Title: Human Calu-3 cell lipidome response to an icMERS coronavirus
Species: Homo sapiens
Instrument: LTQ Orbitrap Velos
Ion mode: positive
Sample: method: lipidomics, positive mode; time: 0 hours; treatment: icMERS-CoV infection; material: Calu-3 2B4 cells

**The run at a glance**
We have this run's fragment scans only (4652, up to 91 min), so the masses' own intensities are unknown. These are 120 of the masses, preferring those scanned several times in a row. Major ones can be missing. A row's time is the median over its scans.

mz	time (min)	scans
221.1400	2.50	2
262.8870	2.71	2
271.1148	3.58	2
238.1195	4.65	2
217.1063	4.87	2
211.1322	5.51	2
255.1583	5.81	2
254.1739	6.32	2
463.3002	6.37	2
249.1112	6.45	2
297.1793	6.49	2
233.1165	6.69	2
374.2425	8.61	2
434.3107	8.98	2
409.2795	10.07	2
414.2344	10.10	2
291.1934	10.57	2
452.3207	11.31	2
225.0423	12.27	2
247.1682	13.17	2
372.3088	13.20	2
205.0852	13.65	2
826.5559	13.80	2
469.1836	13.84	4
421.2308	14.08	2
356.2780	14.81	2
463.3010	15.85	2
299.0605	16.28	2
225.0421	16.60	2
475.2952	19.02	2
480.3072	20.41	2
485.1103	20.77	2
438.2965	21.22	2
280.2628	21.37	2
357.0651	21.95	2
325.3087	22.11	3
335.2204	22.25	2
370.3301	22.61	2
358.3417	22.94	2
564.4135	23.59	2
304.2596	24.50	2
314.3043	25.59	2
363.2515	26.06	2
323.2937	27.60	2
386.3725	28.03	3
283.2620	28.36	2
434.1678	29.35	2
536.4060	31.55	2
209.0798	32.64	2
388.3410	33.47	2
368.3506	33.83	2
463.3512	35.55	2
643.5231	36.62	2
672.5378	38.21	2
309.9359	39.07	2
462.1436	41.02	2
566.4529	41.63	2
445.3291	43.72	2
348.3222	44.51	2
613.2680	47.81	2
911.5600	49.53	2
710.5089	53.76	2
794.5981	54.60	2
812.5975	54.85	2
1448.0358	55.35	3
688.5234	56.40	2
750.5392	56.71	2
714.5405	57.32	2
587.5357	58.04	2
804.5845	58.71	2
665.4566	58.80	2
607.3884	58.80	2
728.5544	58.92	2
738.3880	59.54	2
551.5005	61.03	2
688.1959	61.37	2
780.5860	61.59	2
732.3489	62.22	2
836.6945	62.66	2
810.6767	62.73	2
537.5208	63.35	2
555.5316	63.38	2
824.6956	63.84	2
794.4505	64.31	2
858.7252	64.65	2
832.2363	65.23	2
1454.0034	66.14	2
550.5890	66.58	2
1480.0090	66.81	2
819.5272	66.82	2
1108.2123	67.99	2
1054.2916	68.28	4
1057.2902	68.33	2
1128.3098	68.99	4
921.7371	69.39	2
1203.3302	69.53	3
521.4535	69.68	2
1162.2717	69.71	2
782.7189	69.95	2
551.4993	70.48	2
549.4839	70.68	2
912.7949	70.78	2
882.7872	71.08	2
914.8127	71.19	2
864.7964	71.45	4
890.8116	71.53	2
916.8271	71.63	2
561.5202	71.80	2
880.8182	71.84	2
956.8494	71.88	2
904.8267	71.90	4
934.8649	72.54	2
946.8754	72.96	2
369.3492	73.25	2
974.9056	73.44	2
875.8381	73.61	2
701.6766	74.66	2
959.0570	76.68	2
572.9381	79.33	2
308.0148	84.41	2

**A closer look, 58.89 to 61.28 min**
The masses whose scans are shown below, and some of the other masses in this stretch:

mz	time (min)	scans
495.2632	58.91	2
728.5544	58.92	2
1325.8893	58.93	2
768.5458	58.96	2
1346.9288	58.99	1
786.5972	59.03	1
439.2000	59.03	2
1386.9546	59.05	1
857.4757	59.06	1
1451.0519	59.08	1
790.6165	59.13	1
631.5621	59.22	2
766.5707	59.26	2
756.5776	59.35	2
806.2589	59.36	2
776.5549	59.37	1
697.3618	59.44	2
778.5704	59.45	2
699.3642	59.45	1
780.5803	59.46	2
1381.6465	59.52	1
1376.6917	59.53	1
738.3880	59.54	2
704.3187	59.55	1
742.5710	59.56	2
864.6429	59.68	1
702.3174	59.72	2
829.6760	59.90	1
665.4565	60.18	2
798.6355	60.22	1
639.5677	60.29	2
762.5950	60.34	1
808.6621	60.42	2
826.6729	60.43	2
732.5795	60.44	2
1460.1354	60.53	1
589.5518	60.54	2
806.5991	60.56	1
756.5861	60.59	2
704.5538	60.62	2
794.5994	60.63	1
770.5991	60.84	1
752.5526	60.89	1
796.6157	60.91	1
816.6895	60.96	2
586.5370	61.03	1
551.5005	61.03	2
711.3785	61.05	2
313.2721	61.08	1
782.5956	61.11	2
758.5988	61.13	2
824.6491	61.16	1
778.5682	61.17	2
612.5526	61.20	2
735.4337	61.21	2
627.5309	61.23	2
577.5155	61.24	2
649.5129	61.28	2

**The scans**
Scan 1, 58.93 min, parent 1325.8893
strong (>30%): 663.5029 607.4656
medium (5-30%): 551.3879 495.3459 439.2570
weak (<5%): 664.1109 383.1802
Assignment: Tentative composition C84H127O8P2+. Another ion of the same compound would help confirm this. Some main peaks are unassigned, so the spectrum may be mixed.

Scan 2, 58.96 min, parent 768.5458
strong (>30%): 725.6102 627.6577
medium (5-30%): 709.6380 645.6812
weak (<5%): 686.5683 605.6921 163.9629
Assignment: Ion formula C41H80NNaO8P+; adduct and structure open. This scan alone may not settle the call. Some main peaks are unassigned, so the spectrum may be mixed.

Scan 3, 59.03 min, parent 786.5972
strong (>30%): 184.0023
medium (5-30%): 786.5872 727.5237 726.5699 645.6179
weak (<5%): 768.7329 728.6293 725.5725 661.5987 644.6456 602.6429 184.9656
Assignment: Tentative composition C44H85NO8P+.
Peak assignments: m/z 727.5237 C41H76O8P+ loss of C3H9N; m/z 645.6179 C43H81O3+ loss of CH4NO5P

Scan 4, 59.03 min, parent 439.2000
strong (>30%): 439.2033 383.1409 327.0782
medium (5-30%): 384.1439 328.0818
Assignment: Likely formula C26H31O4P ([M+H]+, ion C26H32O4P+).
Peak assignments: m/z 439.2033 C26H32O4P+ precursor; m/z 383.1409 C22H24O4P+ loss of C4H8; m/z 327.0782 C18H16O4P+ loss of C8H16

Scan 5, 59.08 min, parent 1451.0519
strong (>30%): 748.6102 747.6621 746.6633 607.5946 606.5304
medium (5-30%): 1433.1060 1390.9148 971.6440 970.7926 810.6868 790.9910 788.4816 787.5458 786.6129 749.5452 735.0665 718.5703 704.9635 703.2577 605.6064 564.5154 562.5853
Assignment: Tentative composition C79H154NO17P2+. This scan alone may not settle the call. Some main peaks are unassigned, so the spectrum may be mixed.

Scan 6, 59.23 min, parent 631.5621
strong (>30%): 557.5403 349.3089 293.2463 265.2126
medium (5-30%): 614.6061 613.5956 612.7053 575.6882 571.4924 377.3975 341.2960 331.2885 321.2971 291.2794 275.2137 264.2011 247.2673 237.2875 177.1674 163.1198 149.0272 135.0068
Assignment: Tentative composition C41H75O4+. This scan alone may not settle the call.

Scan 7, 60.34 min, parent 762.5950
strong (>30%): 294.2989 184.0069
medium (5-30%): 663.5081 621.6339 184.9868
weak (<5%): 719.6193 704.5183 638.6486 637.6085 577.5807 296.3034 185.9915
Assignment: Tentatively the lipid PC 34:0 (C42H84NO8P, [M+H]+).
Peak assignments: m/z 663.5081 C40H72O5P+; m/z 184.9868 C6H4NO4P+•

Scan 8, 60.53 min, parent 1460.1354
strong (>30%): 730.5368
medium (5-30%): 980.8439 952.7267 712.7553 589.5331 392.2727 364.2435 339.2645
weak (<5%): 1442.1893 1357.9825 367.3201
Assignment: Tentative composition C82H161N2O14P2+. Another ion of the same compound would help confirm this. Some main peaks are unassigned, so the spectrum may be mixed.

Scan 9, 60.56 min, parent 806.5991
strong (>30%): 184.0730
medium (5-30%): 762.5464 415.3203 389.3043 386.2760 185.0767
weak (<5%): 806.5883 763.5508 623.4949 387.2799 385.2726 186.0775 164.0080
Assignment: Tentative composition C47H85NO7P+. This scan alone may not settle the call.
Peak assignments: m/z 415.3203 C27H43O3+; m/z 389.3043 C25H41O3+; m/z 184.0730 C5H15NO4P+

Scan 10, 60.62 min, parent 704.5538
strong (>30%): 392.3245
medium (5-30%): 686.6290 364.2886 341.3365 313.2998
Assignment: Ion formula C39H79NO7P+; adduct and structure open. This scan alone may not settle the call.

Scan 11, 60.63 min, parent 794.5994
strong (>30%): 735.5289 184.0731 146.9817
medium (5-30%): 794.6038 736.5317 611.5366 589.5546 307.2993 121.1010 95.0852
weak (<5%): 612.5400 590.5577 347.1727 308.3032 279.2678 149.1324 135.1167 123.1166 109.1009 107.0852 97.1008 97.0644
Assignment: Tentatively the lipid PC O-36:2 (C44H86NO7P, [M+Na]+).
Peak assignments: m/z 794.6038 C44H86NNaO7P+ precursor; m/z 735.5289 C41H77NaO7P+ loss of C3H9N; m/z 307.2993 C21H39O+; m/z 279.2678 C19H35O+; m/z 146.9817 C2H5NaO4P+; m/z 135.1167 C10H15+; m/z 121.1010 C9H13+; m/z 109.1009 C8H13+; m/z 95.0852 C7H11+

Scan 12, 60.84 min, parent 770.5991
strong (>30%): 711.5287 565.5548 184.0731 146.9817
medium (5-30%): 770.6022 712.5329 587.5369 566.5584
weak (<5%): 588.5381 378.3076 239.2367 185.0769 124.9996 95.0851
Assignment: Tentative composition C42H86NNaO7P+. Likely class: Glycerophospholipids.
Peak assignments: m/z 770.6022 C42H86NNaO7P+ precursor; m/z 711.5287 C39H77NaO7P+ loss of C3H9N; m/z 565.5548 C37H73O3+; m/z 146.9817 C2H5NaO4P+

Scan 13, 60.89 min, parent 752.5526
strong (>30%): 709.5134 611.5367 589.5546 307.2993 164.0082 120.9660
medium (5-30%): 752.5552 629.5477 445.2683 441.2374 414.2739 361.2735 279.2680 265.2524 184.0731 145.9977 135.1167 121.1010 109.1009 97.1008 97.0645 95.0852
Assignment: Tentative composition C41H80NNaO7P+. Another ion of the same compound would help confirm this.
Peak assignments: m/z 752.5552 C41H80NNaO7P+ precursor; m/z 709.5134 C39H75NaO7P+ loss of C2H5N; m/z 629.5477 C39H74NaO4+ loss of C2H6NO3P; m/z 611.5367 C39H72NaO3+ loss of C2H8NO4P; m/z 441.2374 C21H39NaO6P+; m/z 361.2735 C23H37O3+; m/z 307.2993 C21H39O+; m/z 279.2680 C19H35O+; m/z 265.2524 C18H33O+; m/z 164.0082 C2H8NNaO4P+; m/z 145.9977 C2H6NNaO3P+; m/z 135.1167 C10H15+; m/z 121.1010 C9H13+; m/z 109.1009 C8H13+; m/z 97.1008 C7H13+; m/z 97.0645 C6H9O+; m/z 95.0852 C7H11+

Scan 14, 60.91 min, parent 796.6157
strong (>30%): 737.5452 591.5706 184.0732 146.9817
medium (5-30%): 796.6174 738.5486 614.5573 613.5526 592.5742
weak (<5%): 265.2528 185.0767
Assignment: Tentative composition C44H88NNaO7P+. Likely class: Glycerophospholipids.
Peak assignments: m/z 796.6174 C44H88NNaO7P+ precursor; m/z 737.5452 C41H79NaO7P+ loss of C3H9N; m/z 146.9817 C2H5NaO4P+

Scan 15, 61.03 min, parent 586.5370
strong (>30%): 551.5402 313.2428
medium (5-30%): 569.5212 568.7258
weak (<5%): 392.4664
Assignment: Ion formula C35H72NO5+; adduct and structure open. This scan alone may not settle the call.

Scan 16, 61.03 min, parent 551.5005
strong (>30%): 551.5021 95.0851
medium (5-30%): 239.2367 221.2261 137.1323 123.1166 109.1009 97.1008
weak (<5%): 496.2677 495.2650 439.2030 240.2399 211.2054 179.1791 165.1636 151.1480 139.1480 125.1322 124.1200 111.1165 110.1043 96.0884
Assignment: Ion formula C35H67O4+; adduct and structure open. Likely class: Glycerolipids.
Peak assignments: m/z 551.5021 C35H67O4+ precursor; m/z 239.2367 C16H31O+; m/z 221.2261 C16H29+; m/z 165.1636 C12H21+; m/z 151.1480 C11H19+; m/z 137.1323 C10H17+; m/z 125.1322 C9H17+; m/z 123.1166 C9H15+; m/z 111.1165 C8H15+; m/z 109.1009 C8H13+; m/z 97.1008 C7H13+; m/z 95.0851 C7H11+

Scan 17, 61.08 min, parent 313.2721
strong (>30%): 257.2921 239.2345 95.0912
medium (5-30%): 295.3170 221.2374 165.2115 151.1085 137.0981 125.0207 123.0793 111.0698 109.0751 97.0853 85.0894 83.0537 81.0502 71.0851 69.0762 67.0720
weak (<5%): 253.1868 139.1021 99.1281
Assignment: Tentative composition C19H37O3+. This scan alone may not settle the call. Some main peaks are unassigned, so the spectrum may be mixed.

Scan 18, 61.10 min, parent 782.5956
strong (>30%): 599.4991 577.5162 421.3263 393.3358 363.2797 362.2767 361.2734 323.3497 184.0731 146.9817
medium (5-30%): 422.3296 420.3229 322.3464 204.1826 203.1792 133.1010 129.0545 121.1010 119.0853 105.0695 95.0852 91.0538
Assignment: By mass alone: 133.1010 C10H13+, 129.0545 C6H9O3+, 121.1010 C9H13+, 119.0853 C9H11+, 105.0695 C8H9+, 95.0852 C7H11+, 91.0538 C7H7+. Commonly read as 91.0538 (benzyl or tropylium), though other structures fit.

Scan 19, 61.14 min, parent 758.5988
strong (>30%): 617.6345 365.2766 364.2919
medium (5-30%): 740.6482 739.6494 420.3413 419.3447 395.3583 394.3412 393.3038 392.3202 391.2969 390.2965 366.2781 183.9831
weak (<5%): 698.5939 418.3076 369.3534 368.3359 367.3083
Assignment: Tentative composition C43H85NO7P+. This scan alone may not settle the call.

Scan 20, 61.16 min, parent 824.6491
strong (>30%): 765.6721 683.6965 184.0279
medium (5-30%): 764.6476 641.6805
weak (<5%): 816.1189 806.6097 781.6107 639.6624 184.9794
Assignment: Tentative composition C48H91NO7P+. This scan alone may not settle the call.

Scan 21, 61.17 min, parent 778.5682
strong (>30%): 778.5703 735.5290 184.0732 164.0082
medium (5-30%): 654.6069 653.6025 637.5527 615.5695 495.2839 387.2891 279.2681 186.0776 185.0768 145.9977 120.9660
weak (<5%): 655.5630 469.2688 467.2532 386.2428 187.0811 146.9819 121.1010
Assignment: Tentative composition C43H82NNaO7P+. Likely class: Glycerophospholipids.
Peak assignments: m/z 778.5703 C43H82NNaO7P+ precursor; m/z 735.5290 C41H77NaO7P+ loss of C2H5N; m/z 495.2839 C25H45NaO6P+; m/z 387.2891 C25H39O3+; m/z 279.2681 C19H35O+; m/z 164.0082 C2H8NNaO4P+; m/z 145.9977 C2H6NNaO3P+

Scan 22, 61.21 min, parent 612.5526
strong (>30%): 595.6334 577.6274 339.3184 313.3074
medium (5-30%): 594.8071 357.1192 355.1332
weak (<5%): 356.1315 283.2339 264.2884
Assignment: Tentative composition C37H74NO5+. This scan alone may not settle the call. Some main peaks are unassigned, so the spectrum may be mixed.

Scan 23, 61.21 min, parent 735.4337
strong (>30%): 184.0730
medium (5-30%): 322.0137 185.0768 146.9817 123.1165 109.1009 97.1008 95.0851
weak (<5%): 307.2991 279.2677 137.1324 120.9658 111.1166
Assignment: By mass alone: 123.1165 C9H15+, 109.1009 C8H13+, 97.1008 C7H13+, 95.0851 C7H11+.

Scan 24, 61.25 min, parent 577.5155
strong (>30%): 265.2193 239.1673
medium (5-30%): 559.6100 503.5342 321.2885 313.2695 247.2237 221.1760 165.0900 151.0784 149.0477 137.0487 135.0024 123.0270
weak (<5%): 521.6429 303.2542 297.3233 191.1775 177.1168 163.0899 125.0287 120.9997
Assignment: Tentative composition C37H69O4+. This scan alone may not settle the call. Some main peaks are unassigned, so the spectrum may be mixed.

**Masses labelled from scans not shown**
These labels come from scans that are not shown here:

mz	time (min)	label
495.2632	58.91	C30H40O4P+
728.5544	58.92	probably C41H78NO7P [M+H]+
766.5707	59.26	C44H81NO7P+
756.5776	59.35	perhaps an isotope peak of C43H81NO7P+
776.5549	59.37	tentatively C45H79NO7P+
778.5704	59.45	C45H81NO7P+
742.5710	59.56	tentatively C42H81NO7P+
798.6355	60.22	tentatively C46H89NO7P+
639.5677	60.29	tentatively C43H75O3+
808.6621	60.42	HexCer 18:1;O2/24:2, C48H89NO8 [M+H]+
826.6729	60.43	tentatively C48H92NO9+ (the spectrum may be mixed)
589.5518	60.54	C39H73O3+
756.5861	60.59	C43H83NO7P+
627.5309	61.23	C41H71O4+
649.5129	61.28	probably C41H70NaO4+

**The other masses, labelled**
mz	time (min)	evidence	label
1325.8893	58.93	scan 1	tentatively C84H127O8P2+ (the spectrum may be mixed)
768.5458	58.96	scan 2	probably C41H80NNaO8P+ (the spectrum may be mixed)
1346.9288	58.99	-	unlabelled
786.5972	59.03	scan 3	tentatively C44H85NO8P+
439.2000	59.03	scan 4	probably C26H31O4P [M+H]+
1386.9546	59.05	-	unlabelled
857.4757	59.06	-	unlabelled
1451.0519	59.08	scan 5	tentatively C79H154NO17P2+ (the spectrum may be mixed)
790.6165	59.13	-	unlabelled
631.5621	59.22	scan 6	tentatively C41H75O4+
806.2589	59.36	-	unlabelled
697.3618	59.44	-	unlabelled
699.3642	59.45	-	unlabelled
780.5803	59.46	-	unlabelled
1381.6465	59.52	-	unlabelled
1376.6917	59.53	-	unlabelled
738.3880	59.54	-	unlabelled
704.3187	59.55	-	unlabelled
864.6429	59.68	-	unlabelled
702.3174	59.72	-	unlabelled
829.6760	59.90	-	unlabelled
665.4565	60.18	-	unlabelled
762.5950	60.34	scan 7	tentatively PC 34:0, C42H84NO8P [M+H]+
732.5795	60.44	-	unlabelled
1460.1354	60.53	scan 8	tentatively C82H161N2O14P2+ (the spectrum may be mixed)
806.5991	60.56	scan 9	tentatively C47H85NO7P+
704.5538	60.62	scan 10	probably C39H79NO7P+
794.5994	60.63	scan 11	tentatively PC O-36:2, C44H86NO7P [M+Na]+
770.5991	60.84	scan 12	tentatively C42H86NNaO7P+
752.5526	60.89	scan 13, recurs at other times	tentatively C41H80NNaO7P+ (perhaps background, or a peak's tail)
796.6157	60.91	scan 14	tentatively C44H88NNaO7P+
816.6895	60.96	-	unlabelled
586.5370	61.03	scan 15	probably C35H72NO5+
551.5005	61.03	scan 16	C35H67O4+
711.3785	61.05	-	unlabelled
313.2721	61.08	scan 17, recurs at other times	tentatively C19H37O3+ (the spectrum may be mixed) (perhaps background, or a peak's tail)
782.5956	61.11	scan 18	unlabelled
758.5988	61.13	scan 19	tentatively C43H85NO7P+
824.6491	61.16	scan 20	tentatively C48H91NO7P+
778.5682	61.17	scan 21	tentatively C43H82NNaO7P+
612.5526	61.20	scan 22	tentatively C37H74NO5+ (the spectrum may be mixed)
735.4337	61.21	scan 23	unlabelled
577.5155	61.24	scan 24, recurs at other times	tentatively C37H69O4+ (the spectrum may be mixed) (perhaps background, or a peak's tail)